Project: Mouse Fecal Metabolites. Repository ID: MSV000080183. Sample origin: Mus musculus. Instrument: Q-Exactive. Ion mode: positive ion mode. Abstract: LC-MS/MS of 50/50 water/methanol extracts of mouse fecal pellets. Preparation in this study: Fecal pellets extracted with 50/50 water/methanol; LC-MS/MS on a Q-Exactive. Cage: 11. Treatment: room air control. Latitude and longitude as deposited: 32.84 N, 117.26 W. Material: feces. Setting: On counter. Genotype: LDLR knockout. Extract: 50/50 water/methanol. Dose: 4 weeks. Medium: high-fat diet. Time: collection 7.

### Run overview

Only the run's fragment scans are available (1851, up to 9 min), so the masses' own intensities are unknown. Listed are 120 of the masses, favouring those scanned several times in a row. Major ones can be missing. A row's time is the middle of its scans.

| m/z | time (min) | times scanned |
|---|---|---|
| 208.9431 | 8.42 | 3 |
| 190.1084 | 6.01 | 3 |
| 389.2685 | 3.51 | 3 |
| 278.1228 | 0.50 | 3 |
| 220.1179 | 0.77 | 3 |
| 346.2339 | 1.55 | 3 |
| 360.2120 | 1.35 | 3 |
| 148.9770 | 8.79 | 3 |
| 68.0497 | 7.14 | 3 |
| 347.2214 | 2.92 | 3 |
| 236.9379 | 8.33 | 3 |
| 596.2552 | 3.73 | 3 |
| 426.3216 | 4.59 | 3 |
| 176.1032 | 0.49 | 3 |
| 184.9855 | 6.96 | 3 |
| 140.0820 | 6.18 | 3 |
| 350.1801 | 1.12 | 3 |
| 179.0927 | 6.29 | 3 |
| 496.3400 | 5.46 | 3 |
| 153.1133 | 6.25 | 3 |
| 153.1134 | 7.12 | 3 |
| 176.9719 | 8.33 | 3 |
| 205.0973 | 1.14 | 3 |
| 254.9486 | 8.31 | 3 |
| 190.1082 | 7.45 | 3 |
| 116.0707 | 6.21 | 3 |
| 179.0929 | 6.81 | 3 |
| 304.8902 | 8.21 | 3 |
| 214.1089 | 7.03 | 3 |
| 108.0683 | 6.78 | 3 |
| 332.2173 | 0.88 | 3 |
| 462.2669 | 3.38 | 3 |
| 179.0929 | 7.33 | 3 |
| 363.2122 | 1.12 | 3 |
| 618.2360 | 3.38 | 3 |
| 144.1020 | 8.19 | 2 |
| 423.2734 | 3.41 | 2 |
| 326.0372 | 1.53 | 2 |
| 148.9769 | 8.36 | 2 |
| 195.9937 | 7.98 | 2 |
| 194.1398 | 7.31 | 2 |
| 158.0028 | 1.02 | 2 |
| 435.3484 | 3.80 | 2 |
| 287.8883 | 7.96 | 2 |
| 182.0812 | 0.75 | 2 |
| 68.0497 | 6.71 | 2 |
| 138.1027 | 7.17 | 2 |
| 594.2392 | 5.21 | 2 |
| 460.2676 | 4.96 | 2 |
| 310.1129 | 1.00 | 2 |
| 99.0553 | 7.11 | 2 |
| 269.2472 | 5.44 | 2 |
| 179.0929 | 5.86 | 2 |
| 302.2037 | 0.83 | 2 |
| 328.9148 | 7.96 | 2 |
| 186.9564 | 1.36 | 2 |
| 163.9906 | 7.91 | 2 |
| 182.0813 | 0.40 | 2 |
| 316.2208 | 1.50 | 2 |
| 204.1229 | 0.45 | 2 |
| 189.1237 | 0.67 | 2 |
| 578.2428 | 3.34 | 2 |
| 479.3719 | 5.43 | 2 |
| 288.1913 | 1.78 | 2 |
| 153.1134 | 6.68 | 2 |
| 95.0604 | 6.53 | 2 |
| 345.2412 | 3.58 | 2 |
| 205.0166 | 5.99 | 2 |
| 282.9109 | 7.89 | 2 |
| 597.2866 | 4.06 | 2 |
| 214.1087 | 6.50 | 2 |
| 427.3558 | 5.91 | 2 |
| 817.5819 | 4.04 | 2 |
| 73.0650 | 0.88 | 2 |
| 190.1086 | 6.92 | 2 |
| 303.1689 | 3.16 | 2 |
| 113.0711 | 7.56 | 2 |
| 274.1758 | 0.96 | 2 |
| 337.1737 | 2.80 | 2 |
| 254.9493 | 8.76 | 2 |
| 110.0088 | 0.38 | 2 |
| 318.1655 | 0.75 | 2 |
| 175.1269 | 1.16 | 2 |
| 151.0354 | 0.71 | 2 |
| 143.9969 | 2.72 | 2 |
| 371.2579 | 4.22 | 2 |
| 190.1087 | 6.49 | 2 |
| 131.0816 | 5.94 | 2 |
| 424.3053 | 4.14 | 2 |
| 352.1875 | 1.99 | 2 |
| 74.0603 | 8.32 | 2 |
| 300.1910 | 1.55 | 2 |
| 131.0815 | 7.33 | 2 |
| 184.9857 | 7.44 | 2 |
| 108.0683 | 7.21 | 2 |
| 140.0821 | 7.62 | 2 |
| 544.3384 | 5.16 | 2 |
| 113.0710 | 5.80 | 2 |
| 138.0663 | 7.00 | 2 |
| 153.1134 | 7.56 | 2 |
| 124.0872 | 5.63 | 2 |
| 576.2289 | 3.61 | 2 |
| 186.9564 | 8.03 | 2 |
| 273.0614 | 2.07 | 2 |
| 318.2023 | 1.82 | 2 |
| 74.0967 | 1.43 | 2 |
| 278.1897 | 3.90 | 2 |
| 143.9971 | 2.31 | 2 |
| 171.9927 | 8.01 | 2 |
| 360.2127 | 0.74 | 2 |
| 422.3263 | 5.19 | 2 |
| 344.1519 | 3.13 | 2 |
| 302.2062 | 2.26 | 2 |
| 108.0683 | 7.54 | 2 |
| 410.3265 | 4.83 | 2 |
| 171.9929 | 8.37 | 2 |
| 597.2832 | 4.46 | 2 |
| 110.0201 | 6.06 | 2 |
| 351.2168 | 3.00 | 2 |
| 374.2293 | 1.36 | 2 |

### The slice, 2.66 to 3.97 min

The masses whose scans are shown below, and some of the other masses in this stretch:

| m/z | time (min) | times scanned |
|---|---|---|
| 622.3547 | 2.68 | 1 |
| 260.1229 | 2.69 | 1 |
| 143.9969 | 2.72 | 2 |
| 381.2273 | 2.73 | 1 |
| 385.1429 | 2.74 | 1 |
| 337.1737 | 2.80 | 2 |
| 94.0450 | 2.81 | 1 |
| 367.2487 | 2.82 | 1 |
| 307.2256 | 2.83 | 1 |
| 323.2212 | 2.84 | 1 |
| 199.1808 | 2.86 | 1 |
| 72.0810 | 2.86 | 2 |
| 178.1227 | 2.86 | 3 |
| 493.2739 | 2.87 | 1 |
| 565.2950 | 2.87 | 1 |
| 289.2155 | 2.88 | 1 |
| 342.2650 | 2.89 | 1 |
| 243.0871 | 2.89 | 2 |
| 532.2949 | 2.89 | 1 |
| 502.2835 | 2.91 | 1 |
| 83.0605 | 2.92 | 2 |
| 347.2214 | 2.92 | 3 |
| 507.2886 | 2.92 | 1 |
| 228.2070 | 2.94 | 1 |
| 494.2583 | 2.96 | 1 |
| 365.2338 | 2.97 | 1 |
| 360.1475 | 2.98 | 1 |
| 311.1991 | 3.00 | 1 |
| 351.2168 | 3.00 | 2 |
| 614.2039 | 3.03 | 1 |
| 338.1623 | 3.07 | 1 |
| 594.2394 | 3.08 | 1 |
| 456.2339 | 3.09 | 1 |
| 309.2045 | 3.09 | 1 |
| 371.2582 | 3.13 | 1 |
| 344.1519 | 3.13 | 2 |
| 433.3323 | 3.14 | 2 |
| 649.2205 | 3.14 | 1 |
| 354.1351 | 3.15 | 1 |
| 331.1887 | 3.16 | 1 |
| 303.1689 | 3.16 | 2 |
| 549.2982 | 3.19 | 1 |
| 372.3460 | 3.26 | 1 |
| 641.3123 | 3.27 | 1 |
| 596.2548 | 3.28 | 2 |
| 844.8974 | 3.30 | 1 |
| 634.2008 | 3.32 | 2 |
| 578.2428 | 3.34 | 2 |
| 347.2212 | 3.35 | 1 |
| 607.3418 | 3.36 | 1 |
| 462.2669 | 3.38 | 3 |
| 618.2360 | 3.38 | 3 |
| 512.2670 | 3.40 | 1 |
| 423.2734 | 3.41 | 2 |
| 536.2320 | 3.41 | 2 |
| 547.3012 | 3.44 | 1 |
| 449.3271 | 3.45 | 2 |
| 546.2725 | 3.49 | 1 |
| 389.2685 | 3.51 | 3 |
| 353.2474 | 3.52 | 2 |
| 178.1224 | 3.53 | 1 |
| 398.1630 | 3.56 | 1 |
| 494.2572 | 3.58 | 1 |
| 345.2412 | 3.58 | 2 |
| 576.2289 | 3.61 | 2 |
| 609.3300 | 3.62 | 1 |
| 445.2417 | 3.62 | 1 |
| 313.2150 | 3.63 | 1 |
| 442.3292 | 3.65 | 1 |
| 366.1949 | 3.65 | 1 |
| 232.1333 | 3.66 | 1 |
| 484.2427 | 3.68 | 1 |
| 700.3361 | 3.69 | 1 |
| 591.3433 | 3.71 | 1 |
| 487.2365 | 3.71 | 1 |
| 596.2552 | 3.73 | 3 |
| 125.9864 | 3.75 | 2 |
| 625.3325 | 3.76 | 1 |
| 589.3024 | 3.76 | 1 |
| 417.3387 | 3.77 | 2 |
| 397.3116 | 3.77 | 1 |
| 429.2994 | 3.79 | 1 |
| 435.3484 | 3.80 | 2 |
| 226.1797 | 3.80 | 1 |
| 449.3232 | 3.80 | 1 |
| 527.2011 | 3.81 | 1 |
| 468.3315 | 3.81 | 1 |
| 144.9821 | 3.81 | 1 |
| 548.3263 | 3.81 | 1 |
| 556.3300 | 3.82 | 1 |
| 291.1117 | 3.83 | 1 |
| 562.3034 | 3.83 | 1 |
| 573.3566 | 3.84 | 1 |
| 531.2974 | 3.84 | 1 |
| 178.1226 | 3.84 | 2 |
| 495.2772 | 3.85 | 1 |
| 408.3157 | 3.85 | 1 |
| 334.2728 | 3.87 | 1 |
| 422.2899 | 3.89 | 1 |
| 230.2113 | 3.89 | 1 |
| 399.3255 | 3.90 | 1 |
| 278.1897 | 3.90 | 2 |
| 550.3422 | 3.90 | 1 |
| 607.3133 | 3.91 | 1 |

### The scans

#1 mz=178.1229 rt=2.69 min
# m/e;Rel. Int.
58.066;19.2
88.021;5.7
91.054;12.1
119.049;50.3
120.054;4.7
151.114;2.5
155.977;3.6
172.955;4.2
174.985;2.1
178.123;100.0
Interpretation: Ion formula C11H16NO+; adduct and structure open.
Assigned peaks: 58.066 C3H8N+; 91.054 C7H7+ loss of C4H9NO; 119.049 C8H7O+ loss of C3H9N; 178.123 C11H16NO+ (precursor)
Chance of each structure for C11H16NO [M]+: (3-formylphenyl)methyl-trimethylazanium, C[N+](C)(C)Cc1cccc(C=O)c1 0.28; (2-formylphenyl)methyl-trimethylazanium, C[N+](C)(C)Cc1ccccc1C=O 0.27; trimethyl(phenacyl)azanium, C[N+](C)(C)CC(=O)c1ccccc1 0.16; (4-formylphenyl)methyl-trimethylazanium, C[N+](C)(C)Cc1ccc(C=O)cc1 0.04; other 0.25

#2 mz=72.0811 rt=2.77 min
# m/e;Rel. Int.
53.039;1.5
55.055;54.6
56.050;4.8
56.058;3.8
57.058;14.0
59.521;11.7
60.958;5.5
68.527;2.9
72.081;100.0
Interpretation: Tentative composition C4H10N+. Possibly formed in the source.
Assigned peaks: 55.055 C4H7+ loss of NH3; 56.050 C3H6N+ loss of CH4; 72.081 C4H10N+ (precursor)

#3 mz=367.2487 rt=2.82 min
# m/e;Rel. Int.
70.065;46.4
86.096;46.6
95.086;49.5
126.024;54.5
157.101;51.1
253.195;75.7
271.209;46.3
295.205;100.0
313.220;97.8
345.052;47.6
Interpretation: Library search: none. No formula scored well. Low-mass fragments fit 157.101 C12H13+, 95.086 C7H11+, 86.096 C5H12N+, 70.065 C4H8N+.

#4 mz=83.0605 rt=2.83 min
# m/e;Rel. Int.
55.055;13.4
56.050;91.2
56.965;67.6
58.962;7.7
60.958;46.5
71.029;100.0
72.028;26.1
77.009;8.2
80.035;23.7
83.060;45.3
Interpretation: Ion formula C4H7N2+; adduct and structure open. A better scan would help confirm this. Some main peaks are unassigned, so the spectrum may be mixed.

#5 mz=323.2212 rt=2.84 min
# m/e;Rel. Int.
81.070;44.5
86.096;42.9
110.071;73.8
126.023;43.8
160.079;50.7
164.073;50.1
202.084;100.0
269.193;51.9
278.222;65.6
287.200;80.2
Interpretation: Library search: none. No formula scored well. Mass differences fit 2 H2O to 287.200. Low-mass fragments fit 86.096 C5H12N+, 81.070 C6H9+.

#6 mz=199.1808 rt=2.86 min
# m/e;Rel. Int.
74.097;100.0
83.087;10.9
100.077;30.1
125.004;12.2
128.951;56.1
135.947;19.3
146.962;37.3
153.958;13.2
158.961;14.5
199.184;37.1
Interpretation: Likely formula C11H22N2O ([M+H]+, ion C11H23N2O+).

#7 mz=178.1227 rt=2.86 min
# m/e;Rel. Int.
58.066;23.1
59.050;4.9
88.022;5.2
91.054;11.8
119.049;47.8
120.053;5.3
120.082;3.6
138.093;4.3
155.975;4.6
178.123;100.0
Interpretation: Ion formula C11H16NO+; adduct and structure open.
Assigned peaks: 58.066 C3H8N+; 59.050 C3H7O+; 91.054 C7H7+ loss of C4H9NO; 119.049 C8H7O+ loss of C3H9N; 178.123 C11H16NO+ (precursor)
Chance of each structure for C11H16NO [M]+: (3-formylphenyl)methyl-trimethylazanium, C[N+](C)(C)Cc1cccc(C=O)c1 0.28; (2-formylphenyl)methyl-trimethylazanium, C[N+](C)(C)Cc1ccccc1C=O 0.27; trimethyl(phenacyl)azanium, C[N+](C)(C)CC(=O)c1ccccc1 0.16; (4-formylphenyl)methyl-trimethylazanium, C[N+](C)(C)Cc1ccc(C=O)cc1 0.04; other 0.25

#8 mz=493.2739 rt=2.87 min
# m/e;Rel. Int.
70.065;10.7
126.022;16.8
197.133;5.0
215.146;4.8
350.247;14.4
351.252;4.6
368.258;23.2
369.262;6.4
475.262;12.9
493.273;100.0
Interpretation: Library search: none. Tentative formulas, best first: C26H41N2O5S+, score 0.38. Mass differences fit H2O to 475.262. Low-mass fragments fit 70.065 C4H8N+.

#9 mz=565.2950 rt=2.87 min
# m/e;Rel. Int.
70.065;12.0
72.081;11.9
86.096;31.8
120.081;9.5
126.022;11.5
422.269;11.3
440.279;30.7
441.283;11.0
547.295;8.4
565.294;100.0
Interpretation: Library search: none. No formula scored well. Low-mass fragments fit 120.081 C8H10N+, 86.096 C5H12N+, 72.081 C4H10N+, 70.065 C4H8N+.

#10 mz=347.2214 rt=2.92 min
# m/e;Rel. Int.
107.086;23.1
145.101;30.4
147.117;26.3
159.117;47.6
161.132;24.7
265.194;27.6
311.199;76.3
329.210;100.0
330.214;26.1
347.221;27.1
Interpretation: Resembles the [M+H]+ spectrum of Digitoxigenin (CC12CCC(O)CC1CCC1C2CCC2(C)C(C3=CC(=O)OC3)CCC12O, m/z 375.2530); the precursor differs by -C2H4. That gives C21H30O4 ([M+H]+). Treat the relationship as a lead only.
Assigned peaks: 107.086 C8H11+; 145.101 C11H13+; 147.117 C11H15+; 159.117 C12H15+; 161.132 C12H17+; 265.194 C20H25+; 311.199 C21H27O2+ loss of 2 H2O; 329.210 C21H29O3+ loss of H2O; 347.221 C21H31O4+ (precursor)

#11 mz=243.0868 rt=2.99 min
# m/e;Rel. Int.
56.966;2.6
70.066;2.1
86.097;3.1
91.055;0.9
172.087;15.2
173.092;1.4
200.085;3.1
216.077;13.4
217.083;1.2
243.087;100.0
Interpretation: C12H10N4O2, [M+H]+: lumichrome or an isomer (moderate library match). c1(C)cc2nc3nc(O)nc(O)c3nc2cc1C.
Assigned peaks: 172.087 C10H10N3+ loss of C2HNO2; 216.077 C11H10N3O2+ loss of HCN; 243.087 C12H11N4O2+ (precursor)

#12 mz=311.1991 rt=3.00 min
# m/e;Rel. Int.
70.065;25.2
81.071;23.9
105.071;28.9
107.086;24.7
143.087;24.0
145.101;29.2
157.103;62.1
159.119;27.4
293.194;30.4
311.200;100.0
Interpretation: Elutes with scan 10, and together they fit one molecule, C21H30O4, as [M+H]+ there and [M+H-2H2O]+ here. Going by this scan only: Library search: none. No formula scored well. Low-mass fragments fit 145.101 C11H13+, 107.086 C8H11+, 81.071 C6H9+, 70.065 C4H8N+.

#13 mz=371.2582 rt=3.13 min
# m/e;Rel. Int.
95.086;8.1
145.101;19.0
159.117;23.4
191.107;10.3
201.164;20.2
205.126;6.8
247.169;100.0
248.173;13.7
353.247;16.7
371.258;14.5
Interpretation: Ion formula C24H35O3+; adduct and structure open. Class: Steroids and steroid derivatives.
Assigned peaks: 95.086 C7H11+; 145.101 C11H13+; 159.117 C12H15+; 191.107 C12H15O2+; 201.164 C15H21+; 247.169 C16H23O2+; 353.247 C24H33O2+ loss of H2O; 371.258 C24H35O3+ (precursor)

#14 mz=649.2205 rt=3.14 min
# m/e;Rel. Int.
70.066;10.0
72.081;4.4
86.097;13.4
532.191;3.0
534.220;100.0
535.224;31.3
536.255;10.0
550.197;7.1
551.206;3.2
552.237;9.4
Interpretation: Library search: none. No formula scored well. Low-mass fragments fit 86.097 C5H12N+, 70.066 C4H8N+.

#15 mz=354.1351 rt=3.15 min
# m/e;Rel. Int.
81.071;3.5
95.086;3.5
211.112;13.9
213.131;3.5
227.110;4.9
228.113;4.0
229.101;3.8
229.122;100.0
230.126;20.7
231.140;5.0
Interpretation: Tentative composition C17H24NO5S+.
Assigned peaks: 211.112 C15H15O+; 227.110 C12H19O2S+; 229.122 C15H17O2+

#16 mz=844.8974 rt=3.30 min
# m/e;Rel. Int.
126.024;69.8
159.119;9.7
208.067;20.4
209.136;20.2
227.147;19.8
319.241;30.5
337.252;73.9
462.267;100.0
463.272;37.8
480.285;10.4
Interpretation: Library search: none. No formula scored well.

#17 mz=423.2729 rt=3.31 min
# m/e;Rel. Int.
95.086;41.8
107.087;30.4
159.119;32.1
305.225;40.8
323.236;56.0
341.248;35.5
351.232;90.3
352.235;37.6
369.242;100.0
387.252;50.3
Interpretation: Level 3: related to the [M+H]+ ion of 3a-7,12-diketo-cholanic-acid, CC(CCC(=O)O)C1CCC2C3C(=O)CC4CC(O)CCC4(C)C3CC(=O)C12C, with +H2O (+18.0106 Da). That gives C24H39O6+. The link is tentative.
Assigned peaks: 95.086 C7H11+; 305.225 C23H29+; 323.236 C23H31O+; 341.248 C23H33O2+; 351.232 C24H31O2+; 369.242 C24H33O3+ loss of 3 H2O; 387.252 C24H35O4+ loss of 2 H2O

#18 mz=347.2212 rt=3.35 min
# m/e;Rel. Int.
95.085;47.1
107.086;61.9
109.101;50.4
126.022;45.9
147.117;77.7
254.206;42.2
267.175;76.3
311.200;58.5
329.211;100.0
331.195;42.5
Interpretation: Ion formula C21H31O4+; adduct and structure open.
Assigned peaks: 95.085 C7H11+; 107.086 C8H11+; 109.101 C8H13+; 147.117 C11H15+; 267.175 C19H23O+; 311.200 C21H27O2+ loss of 2 H2O; 329.211 C21H29O3+ loss of H2O

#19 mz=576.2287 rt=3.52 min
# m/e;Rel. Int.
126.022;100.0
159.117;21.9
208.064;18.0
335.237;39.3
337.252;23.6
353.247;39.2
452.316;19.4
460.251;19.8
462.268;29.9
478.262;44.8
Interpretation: Ion formula C26H42NO9S2+; adduct and structure open.
Assigned peaks: 126.022 C2H8NO3S+; 159.117 C12H15+; 208.064 C7H14NO4S+; 335.237 C24H31O+; 337.252 C24H33O+; 353.247 C24H33O2+; 460.251 C22H38NO9+; 462.268 C22H40NO9+; 478.262 C26H40NO5S+ loss of H2O4S

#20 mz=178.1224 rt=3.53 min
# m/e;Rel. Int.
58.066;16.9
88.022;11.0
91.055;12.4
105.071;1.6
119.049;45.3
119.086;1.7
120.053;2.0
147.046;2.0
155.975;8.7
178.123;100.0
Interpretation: Ion formula C11H16NO+; adduct and structure open.
Assigned peaks: 58.066 C3H8N+; 91.055 C7H7+ loss of C4H9NO; 119.049 C8H7O+ loss of C3H9N; 178.123 C11H16NO+ (precursor)
Chance of each structure for C11H16NO [M]+: (3-formylphenyl)methyl-trimethylazanium, C[N+](C)(C)Cc1cccc(C=O)c1 0.28; (2-formylphenyl)methyl-trimethylazanium, C[N+](C)(C)Cc1ccccc1C=O 0.27; trimethyl(phenacyl)azanium, C[N+](C)(C)CC(=O)c1ccccc1 0.16; (4-formylphenyl)methyl-trimethylazanium, C[N+](C)(C)Cc1ccc(C=O)cc1 0.04; other 0.25

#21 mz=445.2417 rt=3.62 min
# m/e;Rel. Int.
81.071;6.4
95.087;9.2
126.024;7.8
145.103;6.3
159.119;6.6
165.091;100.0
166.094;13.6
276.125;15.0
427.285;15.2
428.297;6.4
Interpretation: Tentative composition C20H38NaO9+. This ion alone may not settle the call.
Assigned peaks: 81.071 C6H9+; 95.087 C7H11+; 165.091 C10H13O2+

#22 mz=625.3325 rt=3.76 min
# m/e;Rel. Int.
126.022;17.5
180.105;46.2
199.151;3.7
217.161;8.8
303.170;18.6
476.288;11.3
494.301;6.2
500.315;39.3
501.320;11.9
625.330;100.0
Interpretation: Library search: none. No formula scored well.

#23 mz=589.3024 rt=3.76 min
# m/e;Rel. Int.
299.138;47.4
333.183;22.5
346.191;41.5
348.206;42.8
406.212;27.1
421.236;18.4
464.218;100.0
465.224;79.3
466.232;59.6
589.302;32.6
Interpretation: Likely formula C33H40N4O6 ([M+H]+, ion C33H41N4O6+). Class: Tetrapyrroles and derivatives.
Assigned peaks: 299.138 C17H19N2O3+; 333.183 C18H25N2O4+; 346.191 C22H24N3O+; 348.206 C22H26N3O+; 406.212 C24H28N3O3+; 464.218 C26H30N3O5+; 465.224 C26H31N3O5+•; 466.232 C26H32N3O5+; 589.302 C33H41N4O6+ (precursor)
Chance of each structure for C33H40N4O6 [M+H]+: CC=C1C(=CC2=NC(=Cc3[nH]c(CC4NC(=O)C(CC)=C4C)c(C)c3CCC(=O)O)C(CCC(=O)O)=C2C)NC(=O)C1C (in silico) 0.13; other 0.87

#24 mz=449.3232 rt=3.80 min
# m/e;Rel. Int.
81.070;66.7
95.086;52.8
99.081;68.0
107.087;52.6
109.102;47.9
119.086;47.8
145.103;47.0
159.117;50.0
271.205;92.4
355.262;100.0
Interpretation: Tentative composition C27H45O5+. A better scan would help confirm this.

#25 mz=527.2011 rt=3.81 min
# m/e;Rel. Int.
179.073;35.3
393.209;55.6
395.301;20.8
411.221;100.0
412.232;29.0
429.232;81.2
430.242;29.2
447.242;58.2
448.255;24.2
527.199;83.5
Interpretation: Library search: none. No formula scored well.

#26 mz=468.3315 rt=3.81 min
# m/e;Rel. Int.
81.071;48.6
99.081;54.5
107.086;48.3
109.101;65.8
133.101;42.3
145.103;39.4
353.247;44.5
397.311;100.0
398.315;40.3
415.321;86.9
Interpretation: Tentative composition C26H46NO6+.

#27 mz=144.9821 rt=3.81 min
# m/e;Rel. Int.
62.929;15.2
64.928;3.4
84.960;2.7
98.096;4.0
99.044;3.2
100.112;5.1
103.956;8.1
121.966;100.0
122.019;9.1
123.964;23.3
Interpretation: Reads as inorganic or metal-containing ion.

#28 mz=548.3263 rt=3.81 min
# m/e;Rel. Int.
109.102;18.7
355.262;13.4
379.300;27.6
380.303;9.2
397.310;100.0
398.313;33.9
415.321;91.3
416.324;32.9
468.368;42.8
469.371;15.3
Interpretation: Tentative composition C27H50NO8S+.

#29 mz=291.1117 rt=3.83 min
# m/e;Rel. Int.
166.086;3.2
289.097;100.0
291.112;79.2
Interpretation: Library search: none. Tentative formulas, best first: C18H15N2O2+, score 0.27; C10H19N4O4S+, score 0.09.

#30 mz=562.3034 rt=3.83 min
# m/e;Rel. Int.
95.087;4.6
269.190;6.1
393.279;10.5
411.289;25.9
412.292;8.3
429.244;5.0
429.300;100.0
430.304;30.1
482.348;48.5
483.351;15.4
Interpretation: Tentative composition C27H48NO9S+. A better scan would help confirm this.

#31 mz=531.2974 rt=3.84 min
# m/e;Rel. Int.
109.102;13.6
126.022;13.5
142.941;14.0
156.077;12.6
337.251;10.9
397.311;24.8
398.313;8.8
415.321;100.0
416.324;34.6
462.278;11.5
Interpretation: Tentative composition C27H47O8S+. This ion alone may not settle the call.

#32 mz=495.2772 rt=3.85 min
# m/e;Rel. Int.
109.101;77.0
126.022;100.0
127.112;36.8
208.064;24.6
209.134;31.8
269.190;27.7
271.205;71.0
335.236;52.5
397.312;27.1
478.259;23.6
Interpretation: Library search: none. No formula scored well. Low-mass fragments fit 109.101 C8H13+.

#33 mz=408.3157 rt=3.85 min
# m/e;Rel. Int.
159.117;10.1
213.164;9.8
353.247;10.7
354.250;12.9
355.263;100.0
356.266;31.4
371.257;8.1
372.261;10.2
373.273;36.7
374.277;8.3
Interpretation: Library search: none. No formula scored well. Low-mass fragments fit 159.117 C12H15+.

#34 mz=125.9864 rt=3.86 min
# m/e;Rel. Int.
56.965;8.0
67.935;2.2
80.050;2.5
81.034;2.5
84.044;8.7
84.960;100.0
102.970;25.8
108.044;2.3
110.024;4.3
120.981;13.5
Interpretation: Probably not a sample metabolite as such: calcium adduct ion, CaC3H4NO2+.

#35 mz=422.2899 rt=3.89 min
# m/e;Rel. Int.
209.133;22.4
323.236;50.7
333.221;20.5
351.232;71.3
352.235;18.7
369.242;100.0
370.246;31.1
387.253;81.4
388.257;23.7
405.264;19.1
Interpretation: Tentatively 3a-7,12-diketo-cholanic-acid, CC(CCC(=O)O)C1CCC2C3C(=O)CC4CC(O)CCC4(C)C3CC(=O)C12C or a related isomer (C24H36O5, [M+NH4]+). Class: Steroids and steroid derivatives.
Assigned peaks: 209.133 C16H17+; 323.236 C23H31O+; 333.221 C24H29O+; 351.232 C24H31O2+; 369.242 C24H33O3+ loss of 2 H2O + NH3; 387.253 C24H35O4+ loss of H2O + NH3; 405.264 C24H37O5+ loss of NH3
Chance of each structure for C24H36O5 [M+NH4]+: 3a-7,12-diketo-cholanic-acid, CC(CCC(=O)O)C1CCC2C3C(=O)CC4CC(O)CCC4(C)C3CC(=O)C12C 0.34; 3alpha-Hydroxy-1,7-dioxo-5beta-cholan-24-oic Acid, CC(CCC(=O)O)C1CCC2C3C(=O)CC4CC(O)CC(=O)C4(C)C3CCC12C 0.05; CC(CCC(=O)O)C1CCC2C3CC(=O)C4CC(=O)CCC4(C)C3CC(O)C12C 0.03; other 0.58

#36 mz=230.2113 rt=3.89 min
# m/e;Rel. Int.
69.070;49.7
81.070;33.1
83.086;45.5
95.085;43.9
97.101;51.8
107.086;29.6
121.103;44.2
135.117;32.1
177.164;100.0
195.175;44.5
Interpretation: Likely formula C13H27NO2 ([M+H]+, ion C13H28NO2+). Class: Fatty Acyls.
Assigned peaks: 69.070 C5H9+; 81.070 C6H9+; 83.086 C6H11+; 95.085 C7H11+; 97.101 C7H13+; 107.086 C8H11+; 135.117 C10H15+; 177.164 C13H21+ loss of 2 H2O + NH3; 195.175 C13H23O+ loss of H2O + NH3
Chance of each structure for C13H27NO2 [M+H]+: NC(=O)CCCCCCCCCCCCO (in silico) 0.07; 13-amino-tridecanoic acid, NCCCCCCCCCCCCC(=O)O 0.05; 12-aminotridecanoic acid, CC(N)CCCCCCCCCCC(=O)O 0.05; other 0.83

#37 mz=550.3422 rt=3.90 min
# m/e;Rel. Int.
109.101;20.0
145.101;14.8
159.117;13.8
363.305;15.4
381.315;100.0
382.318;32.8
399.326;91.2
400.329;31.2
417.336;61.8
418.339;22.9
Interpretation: Likely formula C27H48O8S ([M+NH4]+, ion C27H52NO8S+).

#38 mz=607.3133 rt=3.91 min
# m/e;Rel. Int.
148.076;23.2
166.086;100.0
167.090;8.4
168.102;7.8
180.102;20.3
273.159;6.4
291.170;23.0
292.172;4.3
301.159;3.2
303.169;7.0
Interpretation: Tentative composition C33H43N4O7+. Class: Tetrapyrroles and derivatives.
Assigned peaks: 148.076 C9H10NO+; 166.086 C9H12NO2+; 168.102 C9H14NO2+; 180.102 C10H14NO2+; 273.159 C16H21N2O2+; 291.170 C16H23N2O3+; 303.169 C17H23N2O3+

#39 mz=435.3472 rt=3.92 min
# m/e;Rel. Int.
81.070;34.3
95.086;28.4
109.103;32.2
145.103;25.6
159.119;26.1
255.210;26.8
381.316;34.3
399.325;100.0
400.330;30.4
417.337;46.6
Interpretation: Ion formula C27H47O4+; adduct and structure open. A better scan would help confirm this.

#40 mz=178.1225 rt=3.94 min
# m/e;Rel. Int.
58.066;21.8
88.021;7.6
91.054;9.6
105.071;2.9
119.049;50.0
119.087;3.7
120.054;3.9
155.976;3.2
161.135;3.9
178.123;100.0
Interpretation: Ion formula C11H16NO+; adduct and structure open. A better scan would help confirm this.
Assigned peaks: 58.066 C3H8N+; 91.054 C7H7+ loss of C4H9NO; 119.049 C8H7O+ loss of C3H9N; 178.123 C11H16NO+ (precursor)
Chance of each structure for C11H16NO [M]+: (3-formylphenyl)methyl-trimethylazanium, C[N+](C)(C)Cc1cccc(C=O)c1 0.07; (2-formylphenyl)methyl-trimethylazanium, C[N+](C)(C)Cc1ccccc1C=O 0.04; other 0.89

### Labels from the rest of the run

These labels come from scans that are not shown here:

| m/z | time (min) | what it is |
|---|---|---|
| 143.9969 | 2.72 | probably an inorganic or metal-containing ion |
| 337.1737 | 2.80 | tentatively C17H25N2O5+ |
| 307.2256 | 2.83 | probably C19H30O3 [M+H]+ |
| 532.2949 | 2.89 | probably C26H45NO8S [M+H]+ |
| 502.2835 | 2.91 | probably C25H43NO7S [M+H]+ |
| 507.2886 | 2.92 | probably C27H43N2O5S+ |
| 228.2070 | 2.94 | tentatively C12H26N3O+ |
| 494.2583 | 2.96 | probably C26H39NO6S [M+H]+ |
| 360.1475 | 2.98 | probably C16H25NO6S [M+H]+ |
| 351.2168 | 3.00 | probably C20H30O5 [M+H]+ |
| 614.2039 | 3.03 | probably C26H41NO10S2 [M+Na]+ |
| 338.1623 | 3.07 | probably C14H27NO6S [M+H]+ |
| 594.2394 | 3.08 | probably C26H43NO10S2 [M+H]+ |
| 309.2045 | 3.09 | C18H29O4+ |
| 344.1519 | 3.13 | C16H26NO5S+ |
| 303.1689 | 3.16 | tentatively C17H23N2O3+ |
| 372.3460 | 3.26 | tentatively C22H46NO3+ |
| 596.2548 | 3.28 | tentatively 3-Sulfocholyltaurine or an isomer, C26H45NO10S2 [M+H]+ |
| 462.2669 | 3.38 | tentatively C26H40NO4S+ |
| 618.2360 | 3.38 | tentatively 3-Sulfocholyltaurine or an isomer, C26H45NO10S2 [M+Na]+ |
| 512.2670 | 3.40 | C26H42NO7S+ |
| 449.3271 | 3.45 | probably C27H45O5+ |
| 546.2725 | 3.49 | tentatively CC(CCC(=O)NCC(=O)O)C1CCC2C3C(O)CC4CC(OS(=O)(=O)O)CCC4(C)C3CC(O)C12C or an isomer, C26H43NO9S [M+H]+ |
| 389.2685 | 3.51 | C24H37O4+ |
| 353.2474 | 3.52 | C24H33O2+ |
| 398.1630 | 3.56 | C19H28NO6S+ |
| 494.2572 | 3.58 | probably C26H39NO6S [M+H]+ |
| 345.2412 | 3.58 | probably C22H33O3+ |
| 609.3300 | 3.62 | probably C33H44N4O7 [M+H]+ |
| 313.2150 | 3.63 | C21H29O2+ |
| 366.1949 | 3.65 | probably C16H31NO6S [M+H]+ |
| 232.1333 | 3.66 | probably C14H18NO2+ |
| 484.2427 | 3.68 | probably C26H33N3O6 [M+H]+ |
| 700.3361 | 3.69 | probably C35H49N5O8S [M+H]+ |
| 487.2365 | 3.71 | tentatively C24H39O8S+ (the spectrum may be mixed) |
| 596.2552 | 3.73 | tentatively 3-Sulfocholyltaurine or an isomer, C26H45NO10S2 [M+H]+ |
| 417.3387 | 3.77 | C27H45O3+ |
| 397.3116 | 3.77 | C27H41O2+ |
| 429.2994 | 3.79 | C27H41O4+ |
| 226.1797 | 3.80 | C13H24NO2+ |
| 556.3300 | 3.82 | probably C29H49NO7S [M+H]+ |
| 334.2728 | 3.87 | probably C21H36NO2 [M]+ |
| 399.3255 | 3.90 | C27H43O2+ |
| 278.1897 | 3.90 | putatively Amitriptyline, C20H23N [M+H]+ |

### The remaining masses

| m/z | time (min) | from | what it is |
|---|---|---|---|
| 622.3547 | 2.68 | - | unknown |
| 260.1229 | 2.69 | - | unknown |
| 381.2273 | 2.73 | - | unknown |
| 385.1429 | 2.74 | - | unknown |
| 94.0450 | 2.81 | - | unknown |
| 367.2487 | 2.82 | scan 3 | unknown |
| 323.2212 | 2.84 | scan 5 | unknown |
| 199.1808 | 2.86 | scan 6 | probably C11H22N2O [M+H]+ |
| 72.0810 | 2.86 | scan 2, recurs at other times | tentatively C4H10N+ (perhaps background, or a peak's tail) |
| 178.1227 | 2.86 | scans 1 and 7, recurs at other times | C11H16NO+ (perhaps background, or a peak's tail) |
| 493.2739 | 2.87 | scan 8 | unknown |
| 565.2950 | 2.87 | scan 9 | unknown |
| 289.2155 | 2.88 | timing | probably [M+H-H2O]+ of the molecule that gives 307.2256 (C19H30O3) |
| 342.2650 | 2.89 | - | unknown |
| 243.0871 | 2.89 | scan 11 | tentatively lumichrome or an isomer, C12H10N4O2 [M+H]+ |
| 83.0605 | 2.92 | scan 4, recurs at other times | probably C4H7N2+ (the spectrum may be mixed) (perhaps background, or a peak's tail) |
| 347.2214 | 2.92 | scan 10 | probably C21H30O4 [M+H]+ |
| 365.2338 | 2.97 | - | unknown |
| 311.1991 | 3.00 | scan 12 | unknown |
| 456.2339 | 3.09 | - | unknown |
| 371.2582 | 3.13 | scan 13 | C24H35O3+ |
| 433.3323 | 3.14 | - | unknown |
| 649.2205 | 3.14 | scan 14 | unknown |
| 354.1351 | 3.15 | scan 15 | tentatively C17H24NO5S+ |
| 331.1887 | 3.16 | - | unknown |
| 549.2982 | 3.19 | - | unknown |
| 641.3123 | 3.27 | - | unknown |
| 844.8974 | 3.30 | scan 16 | unknown |
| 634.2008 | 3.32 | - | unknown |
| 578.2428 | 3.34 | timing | probably [M+H-H2O]+ of the molecule that gives 596.2548 (tentatively 3-Sulfocholyltaurine or an isomer) |
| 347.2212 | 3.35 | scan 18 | C21H31O4+ |
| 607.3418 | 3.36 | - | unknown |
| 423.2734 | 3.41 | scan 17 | C24H39O6+ |
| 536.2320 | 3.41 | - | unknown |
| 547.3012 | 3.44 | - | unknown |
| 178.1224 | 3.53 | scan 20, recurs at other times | C11H16NO+ (perhaps background, or a peak's tail) |
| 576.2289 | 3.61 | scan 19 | C26H42NO9S2+ |
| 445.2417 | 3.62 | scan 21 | tentatively C20H38NaO9+ |
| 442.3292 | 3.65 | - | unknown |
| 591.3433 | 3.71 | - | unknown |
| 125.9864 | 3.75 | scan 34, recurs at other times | probably a calcium adduct ion (perhaps background, or a peak's tail) |
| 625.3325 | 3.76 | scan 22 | unknown |
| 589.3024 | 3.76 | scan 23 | probably C33H40N4O6 [M+H]+ |
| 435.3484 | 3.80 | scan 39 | probably C27H47O4+ |
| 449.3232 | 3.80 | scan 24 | tentatively C27H45O5+ |
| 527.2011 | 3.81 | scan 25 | unknown |
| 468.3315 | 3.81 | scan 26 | tentatively C26H46NO6+ |
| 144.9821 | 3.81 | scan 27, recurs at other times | probably an inorganic or metal-containing ion (perhaps background, or a peak's tail) |
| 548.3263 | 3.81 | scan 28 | tentatively C27H50NO8S+ |
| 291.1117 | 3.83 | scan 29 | unknown |
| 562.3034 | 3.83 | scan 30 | tentatively C27H48NO9S+ |
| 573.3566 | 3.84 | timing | probably [M+NH4]+ of the molecule that gives 556.3300 (C29H49NO7S) |
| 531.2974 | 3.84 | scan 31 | tentatively C27H47O8S+ |
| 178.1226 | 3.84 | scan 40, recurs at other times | probably C11H16NO+ (perhaps background, or a peak's tail) |
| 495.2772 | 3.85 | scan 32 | unknown |
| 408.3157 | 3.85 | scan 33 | unknown |
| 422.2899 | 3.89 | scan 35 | tentatively 3a-7,12-diketo-cholanic-acid or an isomer, C24H36O5 [M+NH4]+ |
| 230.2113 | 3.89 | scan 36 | probably C13H27NO2 [M+H]+ |
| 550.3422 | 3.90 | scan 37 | probably C27H48O8S [M+NH4]+ |
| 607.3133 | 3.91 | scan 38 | tentatively C33H43N4O7+ |

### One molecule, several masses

- At 2.83 min, 2 masses probably come from one molecule, C19H30O3: 307.2256 [M+H]+ and 289.2155 [M+H-H2O]+.
- At 3.28 min, 2 masses probably come from one molecule, tentatively 3-Sulfocholyltaurine or an isomer (C26H45NO10S2): 596.2548 [M+H]+ and 578.2428 [M+H-H2O]+.
- At 3.82 min, 2 masses probably come from one molecule, C29H49NO7S: 556.3300 [M+H]+ and 573.3566 [M+NH4]+.